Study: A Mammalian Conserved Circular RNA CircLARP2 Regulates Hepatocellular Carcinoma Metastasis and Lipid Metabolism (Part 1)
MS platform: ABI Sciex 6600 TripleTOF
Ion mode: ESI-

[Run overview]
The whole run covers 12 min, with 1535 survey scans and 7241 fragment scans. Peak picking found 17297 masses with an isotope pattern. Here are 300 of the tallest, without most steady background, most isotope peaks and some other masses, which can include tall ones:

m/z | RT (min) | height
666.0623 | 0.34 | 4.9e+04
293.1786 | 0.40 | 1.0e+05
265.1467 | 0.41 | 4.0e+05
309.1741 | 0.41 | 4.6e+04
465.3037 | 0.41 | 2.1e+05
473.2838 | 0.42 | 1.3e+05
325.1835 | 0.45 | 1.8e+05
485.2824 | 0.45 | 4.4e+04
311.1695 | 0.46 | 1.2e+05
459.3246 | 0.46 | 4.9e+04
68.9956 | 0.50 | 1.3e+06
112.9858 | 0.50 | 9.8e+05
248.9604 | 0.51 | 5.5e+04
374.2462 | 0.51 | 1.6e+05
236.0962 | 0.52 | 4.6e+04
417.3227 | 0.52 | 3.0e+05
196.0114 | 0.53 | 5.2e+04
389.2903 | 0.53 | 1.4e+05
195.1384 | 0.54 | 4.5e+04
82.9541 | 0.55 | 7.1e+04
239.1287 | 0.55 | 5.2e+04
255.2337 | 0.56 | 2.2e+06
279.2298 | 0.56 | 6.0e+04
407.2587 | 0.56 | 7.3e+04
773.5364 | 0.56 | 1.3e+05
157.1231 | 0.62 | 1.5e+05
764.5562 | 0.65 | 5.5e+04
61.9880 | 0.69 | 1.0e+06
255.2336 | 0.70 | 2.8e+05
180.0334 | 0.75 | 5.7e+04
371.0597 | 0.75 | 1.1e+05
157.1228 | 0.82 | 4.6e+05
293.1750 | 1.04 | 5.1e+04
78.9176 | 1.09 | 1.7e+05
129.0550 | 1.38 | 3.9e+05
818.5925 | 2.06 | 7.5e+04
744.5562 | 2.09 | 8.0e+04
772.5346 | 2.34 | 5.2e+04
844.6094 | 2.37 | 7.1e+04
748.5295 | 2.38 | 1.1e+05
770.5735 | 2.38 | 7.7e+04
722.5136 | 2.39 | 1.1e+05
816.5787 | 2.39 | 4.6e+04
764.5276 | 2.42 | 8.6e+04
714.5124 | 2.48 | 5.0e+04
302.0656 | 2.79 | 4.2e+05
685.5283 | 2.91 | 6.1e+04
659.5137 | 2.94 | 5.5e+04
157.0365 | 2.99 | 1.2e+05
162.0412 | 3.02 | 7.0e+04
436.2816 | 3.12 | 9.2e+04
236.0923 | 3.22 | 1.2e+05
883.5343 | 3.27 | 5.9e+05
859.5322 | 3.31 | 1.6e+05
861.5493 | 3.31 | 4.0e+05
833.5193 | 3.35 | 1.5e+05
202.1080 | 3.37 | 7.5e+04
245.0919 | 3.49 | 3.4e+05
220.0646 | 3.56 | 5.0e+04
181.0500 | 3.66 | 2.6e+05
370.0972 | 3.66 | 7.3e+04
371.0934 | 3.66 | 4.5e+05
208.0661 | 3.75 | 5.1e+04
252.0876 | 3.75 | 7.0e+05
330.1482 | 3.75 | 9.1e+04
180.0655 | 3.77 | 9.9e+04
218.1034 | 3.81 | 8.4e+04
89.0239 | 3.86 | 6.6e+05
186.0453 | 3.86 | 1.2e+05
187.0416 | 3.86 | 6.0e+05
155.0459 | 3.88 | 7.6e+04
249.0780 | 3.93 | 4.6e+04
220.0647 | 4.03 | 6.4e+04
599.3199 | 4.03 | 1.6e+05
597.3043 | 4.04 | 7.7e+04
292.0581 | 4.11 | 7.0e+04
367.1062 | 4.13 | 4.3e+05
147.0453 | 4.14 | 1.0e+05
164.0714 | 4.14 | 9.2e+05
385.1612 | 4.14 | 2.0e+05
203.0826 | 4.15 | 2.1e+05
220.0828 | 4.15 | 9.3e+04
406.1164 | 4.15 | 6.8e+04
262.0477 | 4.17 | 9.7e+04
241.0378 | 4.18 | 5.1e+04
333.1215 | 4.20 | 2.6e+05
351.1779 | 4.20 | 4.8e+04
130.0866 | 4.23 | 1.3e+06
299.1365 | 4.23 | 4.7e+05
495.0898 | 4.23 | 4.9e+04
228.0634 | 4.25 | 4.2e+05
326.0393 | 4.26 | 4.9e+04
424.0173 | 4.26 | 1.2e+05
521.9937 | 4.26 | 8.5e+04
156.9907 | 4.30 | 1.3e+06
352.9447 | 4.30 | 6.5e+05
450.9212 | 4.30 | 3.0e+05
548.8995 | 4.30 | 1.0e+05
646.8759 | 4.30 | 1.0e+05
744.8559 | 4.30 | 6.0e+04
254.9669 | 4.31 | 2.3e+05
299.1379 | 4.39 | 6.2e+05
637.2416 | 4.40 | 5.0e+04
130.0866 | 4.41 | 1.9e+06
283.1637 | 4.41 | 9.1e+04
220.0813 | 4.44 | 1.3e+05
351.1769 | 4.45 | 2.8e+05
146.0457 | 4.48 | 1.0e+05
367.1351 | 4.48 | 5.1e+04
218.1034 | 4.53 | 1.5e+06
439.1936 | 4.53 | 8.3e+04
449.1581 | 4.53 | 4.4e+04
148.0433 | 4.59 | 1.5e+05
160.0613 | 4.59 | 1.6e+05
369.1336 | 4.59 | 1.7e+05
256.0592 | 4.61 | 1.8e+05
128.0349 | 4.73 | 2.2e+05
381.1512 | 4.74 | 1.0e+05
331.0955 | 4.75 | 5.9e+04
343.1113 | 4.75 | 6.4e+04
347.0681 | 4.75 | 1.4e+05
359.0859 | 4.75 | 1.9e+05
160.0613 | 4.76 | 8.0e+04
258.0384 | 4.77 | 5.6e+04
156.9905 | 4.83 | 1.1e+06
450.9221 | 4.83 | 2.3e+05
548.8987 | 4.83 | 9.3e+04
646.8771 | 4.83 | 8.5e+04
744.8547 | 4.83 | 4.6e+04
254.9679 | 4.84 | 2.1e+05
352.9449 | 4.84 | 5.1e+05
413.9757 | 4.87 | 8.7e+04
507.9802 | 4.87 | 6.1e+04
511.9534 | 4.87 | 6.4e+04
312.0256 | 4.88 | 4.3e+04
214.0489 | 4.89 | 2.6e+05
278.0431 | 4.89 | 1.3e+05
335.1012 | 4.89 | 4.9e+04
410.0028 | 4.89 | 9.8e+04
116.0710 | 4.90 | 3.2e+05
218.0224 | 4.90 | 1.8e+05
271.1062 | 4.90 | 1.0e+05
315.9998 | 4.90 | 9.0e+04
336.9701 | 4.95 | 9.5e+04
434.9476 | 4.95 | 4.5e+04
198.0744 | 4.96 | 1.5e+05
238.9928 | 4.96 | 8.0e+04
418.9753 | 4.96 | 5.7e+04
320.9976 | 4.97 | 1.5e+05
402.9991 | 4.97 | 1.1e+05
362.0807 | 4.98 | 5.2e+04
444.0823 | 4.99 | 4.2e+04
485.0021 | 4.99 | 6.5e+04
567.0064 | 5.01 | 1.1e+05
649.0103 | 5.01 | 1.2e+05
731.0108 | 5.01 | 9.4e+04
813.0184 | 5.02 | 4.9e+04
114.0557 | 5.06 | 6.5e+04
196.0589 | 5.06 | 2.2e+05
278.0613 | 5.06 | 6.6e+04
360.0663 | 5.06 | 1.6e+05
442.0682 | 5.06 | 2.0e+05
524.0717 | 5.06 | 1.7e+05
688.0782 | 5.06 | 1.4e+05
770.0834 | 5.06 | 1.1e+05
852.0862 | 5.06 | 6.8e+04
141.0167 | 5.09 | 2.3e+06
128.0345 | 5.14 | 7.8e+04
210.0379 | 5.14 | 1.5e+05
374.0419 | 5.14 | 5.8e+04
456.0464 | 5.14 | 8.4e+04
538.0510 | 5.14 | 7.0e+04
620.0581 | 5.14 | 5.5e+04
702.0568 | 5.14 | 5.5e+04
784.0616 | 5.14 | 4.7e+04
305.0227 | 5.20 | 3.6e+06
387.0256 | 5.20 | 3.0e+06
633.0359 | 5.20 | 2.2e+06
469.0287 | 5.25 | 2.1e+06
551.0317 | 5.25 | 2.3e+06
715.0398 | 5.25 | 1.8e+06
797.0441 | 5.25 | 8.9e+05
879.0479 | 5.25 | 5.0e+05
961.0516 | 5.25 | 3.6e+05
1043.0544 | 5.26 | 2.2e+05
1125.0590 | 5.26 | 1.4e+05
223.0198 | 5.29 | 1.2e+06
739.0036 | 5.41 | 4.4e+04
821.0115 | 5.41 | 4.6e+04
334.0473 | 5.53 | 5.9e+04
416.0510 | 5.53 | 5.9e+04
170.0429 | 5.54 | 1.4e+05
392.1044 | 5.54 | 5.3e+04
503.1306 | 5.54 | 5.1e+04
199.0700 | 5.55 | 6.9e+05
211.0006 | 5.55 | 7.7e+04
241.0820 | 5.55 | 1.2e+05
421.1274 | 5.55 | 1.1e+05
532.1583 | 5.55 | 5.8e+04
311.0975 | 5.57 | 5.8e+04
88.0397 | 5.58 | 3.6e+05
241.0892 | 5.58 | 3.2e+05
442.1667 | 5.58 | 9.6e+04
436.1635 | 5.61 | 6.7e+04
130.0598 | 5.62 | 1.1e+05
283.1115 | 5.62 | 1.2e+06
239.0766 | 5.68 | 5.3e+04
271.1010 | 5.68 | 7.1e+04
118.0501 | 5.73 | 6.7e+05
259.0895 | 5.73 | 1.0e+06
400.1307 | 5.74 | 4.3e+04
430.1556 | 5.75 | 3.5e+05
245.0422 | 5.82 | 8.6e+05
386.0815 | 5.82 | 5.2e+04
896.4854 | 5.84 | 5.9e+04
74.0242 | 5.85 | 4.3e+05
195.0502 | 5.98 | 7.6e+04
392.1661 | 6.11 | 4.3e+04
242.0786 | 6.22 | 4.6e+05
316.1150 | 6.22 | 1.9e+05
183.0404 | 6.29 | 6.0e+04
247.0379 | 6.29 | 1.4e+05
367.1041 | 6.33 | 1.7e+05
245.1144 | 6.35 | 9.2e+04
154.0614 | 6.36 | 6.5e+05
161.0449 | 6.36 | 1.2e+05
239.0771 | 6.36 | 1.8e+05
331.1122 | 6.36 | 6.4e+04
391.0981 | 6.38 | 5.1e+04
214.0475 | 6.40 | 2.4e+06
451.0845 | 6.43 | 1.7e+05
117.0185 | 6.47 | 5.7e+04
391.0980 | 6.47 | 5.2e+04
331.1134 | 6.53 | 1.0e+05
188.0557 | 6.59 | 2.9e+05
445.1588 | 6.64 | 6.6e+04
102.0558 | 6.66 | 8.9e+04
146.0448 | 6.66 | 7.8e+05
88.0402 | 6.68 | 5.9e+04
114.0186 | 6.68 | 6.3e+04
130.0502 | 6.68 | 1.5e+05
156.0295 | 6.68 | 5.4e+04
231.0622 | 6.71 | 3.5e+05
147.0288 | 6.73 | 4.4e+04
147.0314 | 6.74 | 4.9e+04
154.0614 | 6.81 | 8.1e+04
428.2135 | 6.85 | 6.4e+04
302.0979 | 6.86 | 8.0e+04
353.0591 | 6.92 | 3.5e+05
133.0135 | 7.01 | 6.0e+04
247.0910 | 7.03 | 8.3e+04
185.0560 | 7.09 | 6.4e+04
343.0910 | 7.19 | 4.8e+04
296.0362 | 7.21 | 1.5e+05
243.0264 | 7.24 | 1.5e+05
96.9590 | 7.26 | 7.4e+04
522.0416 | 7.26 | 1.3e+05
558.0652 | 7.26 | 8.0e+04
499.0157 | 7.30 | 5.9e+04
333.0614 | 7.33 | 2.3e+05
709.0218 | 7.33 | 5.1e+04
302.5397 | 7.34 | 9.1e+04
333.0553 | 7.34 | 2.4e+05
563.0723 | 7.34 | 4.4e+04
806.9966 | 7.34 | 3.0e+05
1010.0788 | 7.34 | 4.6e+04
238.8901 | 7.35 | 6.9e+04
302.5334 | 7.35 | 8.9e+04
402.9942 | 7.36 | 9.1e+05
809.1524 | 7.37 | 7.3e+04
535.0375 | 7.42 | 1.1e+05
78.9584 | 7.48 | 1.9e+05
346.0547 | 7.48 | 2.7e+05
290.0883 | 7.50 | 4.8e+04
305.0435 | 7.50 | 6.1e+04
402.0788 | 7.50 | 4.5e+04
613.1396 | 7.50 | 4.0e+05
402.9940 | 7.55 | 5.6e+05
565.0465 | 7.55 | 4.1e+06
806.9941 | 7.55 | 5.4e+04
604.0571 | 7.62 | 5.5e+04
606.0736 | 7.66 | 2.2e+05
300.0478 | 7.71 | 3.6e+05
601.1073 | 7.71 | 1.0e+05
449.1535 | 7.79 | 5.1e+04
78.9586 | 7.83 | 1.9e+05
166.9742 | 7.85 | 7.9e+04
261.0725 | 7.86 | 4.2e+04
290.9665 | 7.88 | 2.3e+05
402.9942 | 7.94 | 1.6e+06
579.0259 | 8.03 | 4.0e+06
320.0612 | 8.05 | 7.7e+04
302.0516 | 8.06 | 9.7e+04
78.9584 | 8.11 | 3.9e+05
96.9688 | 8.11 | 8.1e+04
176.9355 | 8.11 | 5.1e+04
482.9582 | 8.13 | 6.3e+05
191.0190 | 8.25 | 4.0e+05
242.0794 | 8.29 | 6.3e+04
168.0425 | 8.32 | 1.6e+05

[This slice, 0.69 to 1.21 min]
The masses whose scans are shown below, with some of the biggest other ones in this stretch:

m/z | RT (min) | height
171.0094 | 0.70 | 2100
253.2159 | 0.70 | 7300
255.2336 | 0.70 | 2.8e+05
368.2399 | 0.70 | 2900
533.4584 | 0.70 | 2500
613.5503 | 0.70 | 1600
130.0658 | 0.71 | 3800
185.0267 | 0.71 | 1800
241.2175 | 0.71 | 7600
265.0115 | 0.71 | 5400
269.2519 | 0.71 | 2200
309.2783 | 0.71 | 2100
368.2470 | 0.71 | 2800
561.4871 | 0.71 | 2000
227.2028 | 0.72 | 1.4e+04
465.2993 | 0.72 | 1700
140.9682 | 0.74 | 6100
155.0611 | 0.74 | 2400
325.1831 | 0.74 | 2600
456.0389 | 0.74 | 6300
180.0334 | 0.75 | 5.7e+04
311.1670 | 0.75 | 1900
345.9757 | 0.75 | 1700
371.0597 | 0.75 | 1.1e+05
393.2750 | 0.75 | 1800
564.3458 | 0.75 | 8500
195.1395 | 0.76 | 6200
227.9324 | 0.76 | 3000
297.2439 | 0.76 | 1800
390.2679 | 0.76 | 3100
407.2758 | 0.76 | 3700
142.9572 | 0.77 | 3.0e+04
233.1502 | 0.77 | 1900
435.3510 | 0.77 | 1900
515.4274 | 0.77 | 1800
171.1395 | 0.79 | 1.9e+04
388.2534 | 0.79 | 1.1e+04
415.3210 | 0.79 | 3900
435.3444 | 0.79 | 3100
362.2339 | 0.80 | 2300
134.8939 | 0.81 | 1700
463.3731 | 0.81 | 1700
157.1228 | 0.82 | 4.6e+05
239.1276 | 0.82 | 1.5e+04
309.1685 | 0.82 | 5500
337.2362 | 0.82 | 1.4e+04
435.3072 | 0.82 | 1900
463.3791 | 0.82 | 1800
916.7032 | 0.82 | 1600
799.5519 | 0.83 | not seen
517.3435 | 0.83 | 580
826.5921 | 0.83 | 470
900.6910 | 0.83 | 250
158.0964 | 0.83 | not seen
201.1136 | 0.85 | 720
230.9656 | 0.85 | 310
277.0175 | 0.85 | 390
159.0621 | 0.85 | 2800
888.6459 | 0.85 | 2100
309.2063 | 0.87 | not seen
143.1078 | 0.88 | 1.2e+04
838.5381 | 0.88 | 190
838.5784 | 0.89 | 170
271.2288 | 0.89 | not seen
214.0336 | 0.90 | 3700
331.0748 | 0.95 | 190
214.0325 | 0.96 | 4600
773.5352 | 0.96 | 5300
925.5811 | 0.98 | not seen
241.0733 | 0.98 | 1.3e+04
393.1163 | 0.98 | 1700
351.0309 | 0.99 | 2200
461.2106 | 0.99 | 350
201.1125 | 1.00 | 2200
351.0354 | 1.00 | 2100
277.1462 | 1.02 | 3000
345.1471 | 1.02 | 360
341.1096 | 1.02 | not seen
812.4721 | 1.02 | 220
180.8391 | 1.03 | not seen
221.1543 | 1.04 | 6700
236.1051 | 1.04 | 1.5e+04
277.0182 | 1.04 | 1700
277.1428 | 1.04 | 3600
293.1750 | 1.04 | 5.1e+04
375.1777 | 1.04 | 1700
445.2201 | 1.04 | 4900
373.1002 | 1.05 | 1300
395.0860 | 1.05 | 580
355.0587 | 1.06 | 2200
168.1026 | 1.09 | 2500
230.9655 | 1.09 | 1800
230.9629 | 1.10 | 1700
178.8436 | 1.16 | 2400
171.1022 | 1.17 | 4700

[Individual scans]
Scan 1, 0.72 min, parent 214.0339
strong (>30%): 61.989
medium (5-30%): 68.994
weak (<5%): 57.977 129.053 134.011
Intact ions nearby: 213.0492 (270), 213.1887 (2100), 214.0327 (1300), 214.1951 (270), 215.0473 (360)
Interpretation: Candidate ion formulas, none certain: C8H8NO6-, score 0.47.

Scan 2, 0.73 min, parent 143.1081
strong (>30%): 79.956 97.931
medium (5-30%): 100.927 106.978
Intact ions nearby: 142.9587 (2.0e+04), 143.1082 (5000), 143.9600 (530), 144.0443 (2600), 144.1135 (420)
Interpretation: Ion formula probably C8H15O2-. Some main peaks are unassigned, so the spectrum may be mixed. The spectrum may be mixed.

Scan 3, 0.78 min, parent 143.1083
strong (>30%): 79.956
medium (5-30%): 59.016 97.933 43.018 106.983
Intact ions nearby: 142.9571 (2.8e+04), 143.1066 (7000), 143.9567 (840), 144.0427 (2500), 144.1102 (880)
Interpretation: Ion formula probably C8H15O2-. Some main peaks are unassigned, so the spectrum may be mixed. The spectrum may be mixed.

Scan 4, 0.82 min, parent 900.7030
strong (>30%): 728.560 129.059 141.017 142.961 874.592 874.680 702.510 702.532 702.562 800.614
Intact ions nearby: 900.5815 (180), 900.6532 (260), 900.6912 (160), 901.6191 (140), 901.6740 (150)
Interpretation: Unknown.

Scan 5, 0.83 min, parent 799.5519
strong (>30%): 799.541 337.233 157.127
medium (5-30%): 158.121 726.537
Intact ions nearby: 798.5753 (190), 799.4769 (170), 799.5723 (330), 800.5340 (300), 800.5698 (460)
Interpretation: Ion formula probably C44H80O10P-.

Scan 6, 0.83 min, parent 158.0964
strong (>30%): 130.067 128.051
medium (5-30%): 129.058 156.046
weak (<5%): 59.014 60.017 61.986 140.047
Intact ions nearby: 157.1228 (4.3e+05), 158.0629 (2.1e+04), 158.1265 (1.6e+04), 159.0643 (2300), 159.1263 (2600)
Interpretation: Ion formula probably C11H12N-. Estimated probability 0.51.
Chance of each structure for C11H13N [M-H]-:
3-propyl-1H-indole, CCCc1c[nH]c2ccccc12 (41%)
not listed (59%)
Fragment ions:
m/z 128.051 C9H6N- (C2H6 lost)
m/z 130.067 C9H8N- (C2H4 lost)

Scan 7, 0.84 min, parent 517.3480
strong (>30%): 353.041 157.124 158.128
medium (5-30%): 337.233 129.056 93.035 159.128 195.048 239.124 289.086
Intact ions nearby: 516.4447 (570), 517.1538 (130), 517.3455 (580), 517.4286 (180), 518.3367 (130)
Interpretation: Small ions: 157.124 C9H17O2-. The spectrum may be mixed.

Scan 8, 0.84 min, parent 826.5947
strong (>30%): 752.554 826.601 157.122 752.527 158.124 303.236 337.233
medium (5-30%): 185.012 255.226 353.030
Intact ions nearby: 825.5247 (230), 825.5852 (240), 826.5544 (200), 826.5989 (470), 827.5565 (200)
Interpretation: Ion formula probably C46H85NO9P-. Estimated probability 0.86.
Fragment ions:
m/z 157.122 C9H17O2-
m/z 752.527 C42H75NO8P- (C4H10O lost)
m/z 752.554 C43H79NO7P- (C3H6O2 lost)
m/z 826.601 C46H85NO9P- (precursor)

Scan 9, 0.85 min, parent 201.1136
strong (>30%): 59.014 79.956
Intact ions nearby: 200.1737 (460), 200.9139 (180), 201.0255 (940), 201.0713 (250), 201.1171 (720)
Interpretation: Ion formula probably C10H17O4-. This scan alone may not settle the call. Estimated probability 0.84.
Fragment ions:
m/z 59.014 C2H3O2- (C8H14O2 lost)

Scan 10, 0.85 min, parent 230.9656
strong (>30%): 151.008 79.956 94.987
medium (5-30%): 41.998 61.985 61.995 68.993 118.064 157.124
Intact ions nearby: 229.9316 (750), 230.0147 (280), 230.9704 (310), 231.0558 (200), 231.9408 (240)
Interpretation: Ion formula probably C5H3N4O3S2-. Estimated probability 0.69.
Fragment ions:
m/z 41.998 CNO- (C4H3N3O2S2 lost)
m/z 151.008 C5H3N4S- (SO3 lost)

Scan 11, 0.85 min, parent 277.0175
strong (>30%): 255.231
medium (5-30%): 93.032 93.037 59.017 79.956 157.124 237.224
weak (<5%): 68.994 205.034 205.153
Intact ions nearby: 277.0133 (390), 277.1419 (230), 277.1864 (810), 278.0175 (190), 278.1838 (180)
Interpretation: Ion formula probably C13H9O5S-. This scan alone may not settle the call. Some main peaks are unassigned, so the spectrum may be mixed.

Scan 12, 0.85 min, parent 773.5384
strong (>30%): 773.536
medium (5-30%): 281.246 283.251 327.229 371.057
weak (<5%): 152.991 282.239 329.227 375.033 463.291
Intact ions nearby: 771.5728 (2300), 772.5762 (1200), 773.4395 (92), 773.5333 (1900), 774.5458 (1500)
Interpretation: Ion formula probably C42H78O10P-. Estimated probability 0.68. Class: Glycerophospholipids.
Fragment ions:
m/z 281.246 C18H33O2-
m/z 327.229 C15H36O5P-
m/z 329.227 C25H29-
m/z 773.536 C42H78O10P- (precursor)

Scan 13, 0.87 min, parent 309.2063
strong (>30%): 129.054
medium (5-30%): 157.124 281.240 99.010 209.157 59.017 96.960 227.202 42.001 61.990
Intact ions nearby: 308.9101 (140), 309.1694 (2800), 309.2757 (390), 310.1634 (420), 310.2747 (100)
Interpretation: Candidate ion formulas, none certain: C18H29O4-, score 0.54. If right, neutral C18H30O4, [M-H]-. Under C18H29O4-: assigned ions: 227.202 C14H27O2-, 157.124 C9H17O2-, 129.054 C6H9O3-, 99.010 C4H3O3-.

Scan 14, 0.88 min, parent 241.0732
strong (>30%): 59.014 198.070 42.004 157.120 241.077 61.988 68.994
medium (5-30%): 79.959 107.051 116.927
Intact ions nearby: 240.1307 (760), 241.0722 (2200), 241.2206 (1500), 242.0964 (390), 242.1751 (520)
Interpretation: Composition C12H9N4O2-; not identified further. This scan alone may not settle the call. Some main peaks are unassigned, so the spectrum may be mixed. The spectrum may be mixed.

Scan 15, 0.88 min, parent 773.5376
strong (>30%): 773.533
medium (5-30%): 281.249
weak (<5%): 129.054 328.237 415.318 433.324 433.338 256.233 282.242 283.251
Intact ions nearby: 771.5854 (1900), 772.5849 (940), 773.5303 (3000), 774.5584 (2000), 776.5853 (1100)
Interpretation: C42H78O10P-; most likely C42H79O10P as [M-H]-. No structure assigned. Estimated probability 0.78. Class: Glycerophospholipids.
Fragment ions:
m/z 129.054 C6H9O3-
m/z 281.249 C18H33O2-
m/z 415.318 C27H43O3-
m/z 773.533 C42H78O10P- (precursor)

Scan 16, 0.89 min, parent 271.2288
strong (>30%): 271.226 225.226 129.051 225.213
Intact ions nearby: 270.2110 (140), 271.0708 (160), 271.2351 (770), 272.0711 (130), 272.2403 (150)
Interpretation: Ion formula probably C16H31O3-.

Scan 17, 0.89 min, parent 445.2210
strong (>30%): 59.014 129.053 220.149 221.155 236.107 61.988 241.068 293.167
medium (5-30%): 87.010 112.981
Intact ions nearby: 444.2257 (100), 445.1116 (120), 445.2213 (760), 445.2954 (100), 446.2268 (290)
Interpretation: Small ions: 87.010 C3H3O3-, 59.014 C2H3O2-.

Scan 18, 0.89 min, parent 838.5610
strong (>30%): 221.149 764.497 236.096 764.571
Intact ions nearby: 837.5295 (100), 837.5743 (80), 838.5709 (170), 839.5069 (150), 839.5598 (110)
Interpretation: Ion formula probably C44H82NNaO10P-. Another ion of the same compound would help confirm this.

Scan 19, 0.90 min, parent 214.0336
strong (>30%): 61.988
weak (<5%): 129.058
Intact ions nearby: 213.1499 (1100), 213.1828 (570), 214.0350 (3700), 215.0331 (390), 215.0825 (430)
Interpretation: Candidate ion formulas, none certain: C6H7F3NO4-, score 0.14.

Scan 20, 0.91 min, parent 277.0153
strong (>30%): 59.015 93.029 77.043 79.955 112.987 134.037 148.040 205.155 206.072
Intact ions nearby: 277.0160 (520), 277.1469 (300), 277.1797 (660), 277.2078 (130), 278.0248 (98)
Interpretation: Ion formula probably C13H9O5S-. This scan alone may not settle the call. The spectrum may be mixed.

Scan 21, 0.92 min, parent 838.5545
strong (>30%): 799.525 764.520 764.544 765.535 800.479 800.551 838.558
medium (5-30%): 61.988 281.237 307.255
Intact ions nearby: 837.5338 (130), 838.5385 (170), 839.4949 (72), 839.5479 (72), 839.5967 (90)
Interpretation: Ion formula probably C44H82NNaO10P-. Another ion of the same compound would help confirm this.

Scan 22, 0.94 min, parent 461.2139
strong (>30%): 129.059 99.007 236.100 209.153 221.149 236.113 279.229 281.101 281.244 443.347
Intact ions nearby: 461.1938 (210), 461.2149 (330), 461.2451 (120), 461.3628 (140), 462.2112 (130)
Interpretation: Unknown. The spectrum may be mixed.

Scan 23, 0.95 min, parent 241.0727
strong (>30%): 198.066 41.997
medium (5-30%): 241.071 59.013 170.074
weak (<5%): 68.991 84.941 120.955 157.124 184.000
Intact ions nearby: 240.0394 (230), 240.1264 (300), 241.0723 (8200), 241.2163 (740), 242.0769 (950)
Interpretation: Composition C12H9N4O2-; not identified further. Estimated probability 0.98. Class: Pteridines and derivatives. This scan alone may not settle the call.
Fragment ions:
m/z 41.997 CNO- (C11H9N3O lost)
m/z 59.013 C2H3O2- (C10H6N4 lost)
m/z 198.066 C11H8N3O- (HNCO lost)
m/z 241.071 C12H9N4O2- (precursor)

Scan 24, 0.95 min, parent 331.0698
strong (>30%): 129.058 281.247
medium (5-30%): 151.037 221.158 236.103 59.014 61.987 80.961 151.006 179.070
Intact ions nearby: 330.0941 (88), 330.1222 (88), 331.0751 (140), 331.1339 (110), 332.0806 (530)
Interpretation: Losses from the precursor: C6H12O6 to 151.006. Small ions: 59.014 C2H3O2-.

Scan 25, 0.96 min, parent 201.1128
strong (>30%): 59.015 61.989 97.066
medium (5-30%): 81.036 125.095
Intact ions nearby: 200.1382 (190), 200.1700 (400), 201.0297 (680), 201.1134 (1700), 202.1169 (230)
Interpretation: Composition C10H17O4-; not identified further.

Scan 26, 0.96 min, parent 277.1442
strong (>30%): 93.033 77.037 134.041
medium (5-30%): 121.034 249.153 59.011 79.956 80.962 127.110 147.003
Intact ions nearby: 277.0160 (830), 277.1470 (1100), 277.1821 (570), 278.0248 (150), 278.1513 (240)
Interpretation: Composition C16H21O4-; not identified further. This scan alone may not settle the call. The spectrum may be mixed.

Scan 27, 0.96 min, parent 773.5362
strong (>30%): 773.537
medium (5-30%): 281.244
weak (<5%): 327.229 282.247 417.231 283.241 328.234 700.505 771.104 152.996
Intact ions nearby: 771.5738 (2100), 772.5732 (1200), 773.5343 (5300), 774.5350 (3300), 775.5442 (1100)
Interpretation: Composition C42H78O10P-; not identified further.

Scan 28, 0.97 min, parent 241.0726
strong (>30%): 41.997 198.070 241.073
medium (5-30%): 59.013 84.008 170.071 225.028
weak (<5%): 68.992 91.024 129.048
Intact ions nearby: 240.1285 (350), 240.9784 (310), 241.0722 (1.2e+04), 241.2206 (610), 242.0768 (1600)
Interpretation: Composition C12H9N4O2-; not identified further. Estimated probability 0.97.
Fragment ions:
m/z 41.997 CNO- (C11H9N3O lost)
m/z 59.013 C2H3O2- (C10H6N4 lost)
m/z 84.008 C3H2NO2- (C9H7N3 lost)
m/z 241.073 C12H9N4O2- (precursor)

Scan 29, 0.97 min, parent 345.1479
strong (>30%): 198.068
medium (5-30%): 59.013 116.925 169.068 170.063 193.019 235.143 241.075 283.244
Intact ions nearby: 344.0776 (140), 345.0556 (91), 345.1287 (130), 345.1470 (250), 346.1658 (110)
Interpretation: Ion formula probably C17H26ClO5-. Another ion of the same compound would help confirm this. Some main peaks are unassigned, so the spectrum may be mixed. The spectrum may be mixed.

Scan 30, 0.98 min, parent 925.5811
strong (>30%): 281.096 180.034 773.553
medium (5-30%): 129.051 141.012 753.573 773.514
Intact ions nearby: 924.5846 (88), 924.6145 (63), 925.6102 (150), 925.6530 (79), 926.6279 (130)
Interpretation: Ion formula probably C50H86O13P-. Estimated probability 0.51.

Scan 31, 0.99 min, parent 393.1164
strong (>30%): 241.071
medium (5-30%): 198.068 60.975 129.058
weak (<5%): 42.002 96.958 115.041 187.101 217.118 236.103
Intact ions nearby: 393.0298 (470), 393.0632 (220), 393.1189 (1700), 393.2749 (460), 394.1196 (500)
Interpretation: Candidate ion formulas, none certain: C15H25N2O6S2-, score 0.12.

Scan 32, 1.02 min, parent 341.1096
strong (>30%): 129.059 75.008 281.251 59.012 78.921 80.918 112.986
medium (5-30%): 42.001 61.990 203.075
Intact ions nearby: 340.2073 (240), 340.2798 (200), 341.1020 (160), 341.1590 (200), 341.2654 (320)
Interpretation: Ion formula probably C12H21O11-. Some main peaks are unassigned, so the spectrum may be mixed.

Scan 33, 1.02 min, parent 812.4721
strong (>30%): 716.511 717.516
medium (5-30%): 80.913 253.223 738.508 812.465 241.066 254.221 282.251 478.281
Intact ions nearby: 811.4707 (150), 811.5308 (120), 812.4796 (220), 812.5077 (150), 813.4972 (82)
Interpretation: Tentatively the lipid PS 34:5 (C40H68NO10P, [M+CH3COO]-). Estimated probability 0.53. The spectrum may be mixed.
Fragment ions:
m/z 716.511 C42H70NO8- (HO4P lost)
m/z 812.465 C42H71NO12P- (precursor)

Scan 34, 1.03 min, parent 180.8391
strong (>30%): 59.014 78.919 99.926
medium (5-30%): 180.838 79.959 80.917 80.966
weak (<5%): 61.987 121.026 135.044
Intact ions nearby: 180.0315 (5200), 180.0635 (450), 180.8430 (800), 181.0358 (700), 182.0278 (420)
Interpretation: Reads as inorganic or metal-containing ion. Estimated probability 0.80.

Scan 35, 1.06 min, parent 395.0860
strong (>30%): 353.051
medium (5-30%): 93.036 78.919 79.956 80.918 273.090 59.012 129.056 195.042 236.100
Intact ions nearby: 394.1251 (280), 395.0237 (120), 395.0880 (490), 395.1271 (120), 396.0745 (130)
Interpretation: Candidate ion formulas, none certain: C14H20ClN2O9-, score 0.15. The spectrum may be mixed.

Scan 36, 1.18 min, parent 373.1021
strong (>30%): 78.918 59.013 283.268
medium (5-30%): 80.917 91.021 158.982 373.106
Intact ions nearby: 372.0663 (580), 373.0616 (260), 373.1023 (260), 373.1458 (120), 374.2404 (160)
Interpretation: Ion formula probably C17H26BrO4-. Estimated probability 0.68. The spectrum may be mixed.
Fragment ions:
m/z 59.013 C2H3O2-
m/z 78.918 Br-
m/z 158.982 C6H8Br-

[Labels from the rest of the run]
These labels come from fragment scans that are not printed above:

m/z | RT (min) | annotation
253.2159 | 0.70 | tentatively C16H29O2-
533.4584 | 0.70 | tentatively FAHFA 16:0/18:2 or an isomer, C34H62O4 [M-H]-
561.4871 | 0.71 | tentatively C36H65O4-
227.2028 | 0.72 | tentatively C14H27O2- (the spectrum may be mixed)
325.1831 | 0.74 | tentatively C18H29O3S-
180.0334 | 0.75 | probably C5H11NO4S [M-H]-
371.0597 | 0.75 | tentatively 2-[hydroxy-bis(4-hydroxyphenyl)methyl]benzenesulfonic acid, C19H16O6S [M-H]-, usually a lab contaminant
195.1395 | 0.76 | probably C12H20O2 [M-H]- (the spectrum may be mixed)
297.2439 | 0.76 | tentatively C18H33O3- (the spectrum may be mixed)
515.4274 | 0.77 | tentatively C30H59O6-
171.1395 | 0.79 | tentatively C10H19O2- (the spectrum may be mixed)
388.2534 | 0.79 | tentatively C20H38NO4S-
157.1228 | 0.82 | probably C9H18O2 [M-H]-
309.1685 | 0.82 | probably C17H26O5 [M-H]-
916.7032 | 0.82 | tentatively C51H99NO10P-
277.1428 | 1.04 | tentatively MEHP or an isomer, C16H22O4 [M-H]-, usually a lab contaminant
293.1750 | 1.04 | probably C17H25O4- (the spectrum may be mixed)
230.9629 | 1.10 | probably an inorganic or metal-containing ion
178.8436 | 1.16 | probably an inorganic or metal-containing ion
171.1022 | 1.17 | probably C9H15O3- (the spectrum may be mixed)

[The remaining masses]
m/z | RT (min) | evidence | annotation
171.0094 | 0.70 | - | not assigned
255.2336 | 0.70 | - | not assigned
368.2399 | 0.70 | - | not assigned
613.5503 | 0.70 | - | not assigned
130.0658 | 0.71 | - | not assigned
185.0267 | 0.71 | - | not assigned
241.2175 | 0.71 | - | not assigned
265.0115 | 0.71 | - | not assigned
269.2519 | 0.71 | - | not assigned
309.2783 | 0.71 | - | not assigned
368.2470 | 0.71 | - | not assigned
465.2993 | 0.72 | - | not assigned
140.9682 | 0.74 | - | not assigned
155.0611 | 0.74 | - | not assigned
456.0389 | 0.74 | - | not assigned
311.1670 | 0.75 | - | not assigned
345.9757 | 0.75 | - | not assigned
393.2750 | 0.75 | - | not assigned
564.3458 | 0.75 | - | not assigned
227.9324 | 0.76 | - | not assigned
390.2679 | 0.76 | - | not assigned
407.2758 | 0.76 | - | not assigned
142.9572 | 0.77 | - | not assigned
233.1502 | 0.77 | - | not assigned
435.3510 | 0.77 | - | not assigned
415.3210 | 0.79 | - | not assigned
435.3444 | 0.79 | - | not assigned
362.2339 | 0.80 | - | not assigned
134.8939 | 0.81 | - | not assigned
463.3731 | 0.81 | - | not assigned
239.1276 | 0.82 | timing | probably [M-H+CH3COONa]- of the molecule that gives 157.1228 (C9H18O2)
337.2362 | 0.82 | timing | probably [2M+Na-2H]- of the molecule that gives 157.1228 (C9H18O2)
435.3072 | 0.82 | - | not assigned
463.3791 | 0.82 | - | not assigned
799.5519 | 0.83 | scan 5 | tentatively C44H80O10P- (not in the survey scan, so doubtful)
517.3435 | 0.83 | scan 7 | not assigned
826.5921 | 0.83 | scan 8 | tentatively C46H85NO9P-
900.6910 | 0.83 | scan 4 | not assigned
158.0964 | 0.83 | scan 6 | tentatively C11H12N- (not in the survey scan, so doubtful)
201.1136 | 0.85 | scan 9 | tentatively C10H17O4-
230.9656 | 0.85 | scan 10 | tentatively C5H3N4O3S2-
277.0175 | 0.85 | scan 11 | tentatively C13H9O5S- (the spectrum may be mixed)
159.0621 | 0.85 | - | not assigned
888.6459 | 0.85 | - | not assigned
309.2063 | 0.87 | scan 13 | not assigned
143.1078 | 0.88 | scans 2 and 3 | tentatively C8H15O2- (the spectrum may be mixed)
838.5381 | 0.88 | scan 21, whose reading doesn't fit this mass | not assigned
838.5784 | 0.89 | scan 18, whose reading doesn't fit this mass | not assigned
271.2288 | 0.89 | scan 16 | tentatively C16H31O3- (not in the survey scan, so doubtful)
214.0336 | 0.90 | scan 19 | not assigned
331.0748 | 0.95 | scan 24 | not assigned
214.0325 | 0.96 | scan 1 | not assigned
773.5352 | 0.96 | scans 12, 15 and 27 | probably C42H79O10P [M-H]-
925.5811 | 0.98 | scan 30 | tentatively C50H86O13P- (not in the survey scan, so doubtful)
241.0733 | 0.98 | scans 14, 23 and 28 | probably C12H9N4O2- (the spectrum may be mixed)
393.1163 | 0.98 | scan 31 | not assigned
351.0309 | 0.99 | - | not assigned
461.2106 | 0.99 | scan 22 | not assigned
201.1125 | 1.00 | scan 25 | probably C10H17O4-
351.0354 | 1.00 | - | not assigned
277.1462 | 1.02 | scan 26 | probably C16H21O4- (the spectrum may be mixed)
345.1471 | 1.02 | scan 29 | tentatively C17H26ClO5- (the spectrum may be mixed)
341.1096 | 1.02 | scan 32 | tentatively C12H21O11- (the spectrum may be mixed) (not in the survey scan, so doubtful)
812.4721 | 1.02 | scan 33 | tentatively PS 34:5, C40H68NO10P [M+CH3COO]- (the spectrum may be mixed)
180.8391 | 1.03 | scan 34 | probably an inorganic or metal-containing ion (not in the survey scan, so doubtful)
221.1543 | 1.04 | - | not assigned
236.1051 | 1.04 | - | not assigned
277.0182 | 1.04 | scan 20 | tentatively C13H9O5S- (the spectrum may be mixed)
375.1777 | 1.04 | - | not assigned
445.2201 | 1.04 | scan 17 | not assigned
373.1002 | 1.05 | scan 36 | tentatively C17H26BrO4- (the spectrum may be mixed)
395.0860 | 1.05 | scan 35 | not assigned
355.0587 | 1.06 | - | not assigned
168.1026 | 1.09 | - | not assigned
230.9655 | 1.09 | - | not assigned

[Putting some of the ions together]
- At 0.82 min, 3 masses probably come from one molecule, C9H18O2: 157.1228 [M-H]-, 239.1276 [M-H+CH3COONa]- and 337.2362 [2M+Na-2H]-.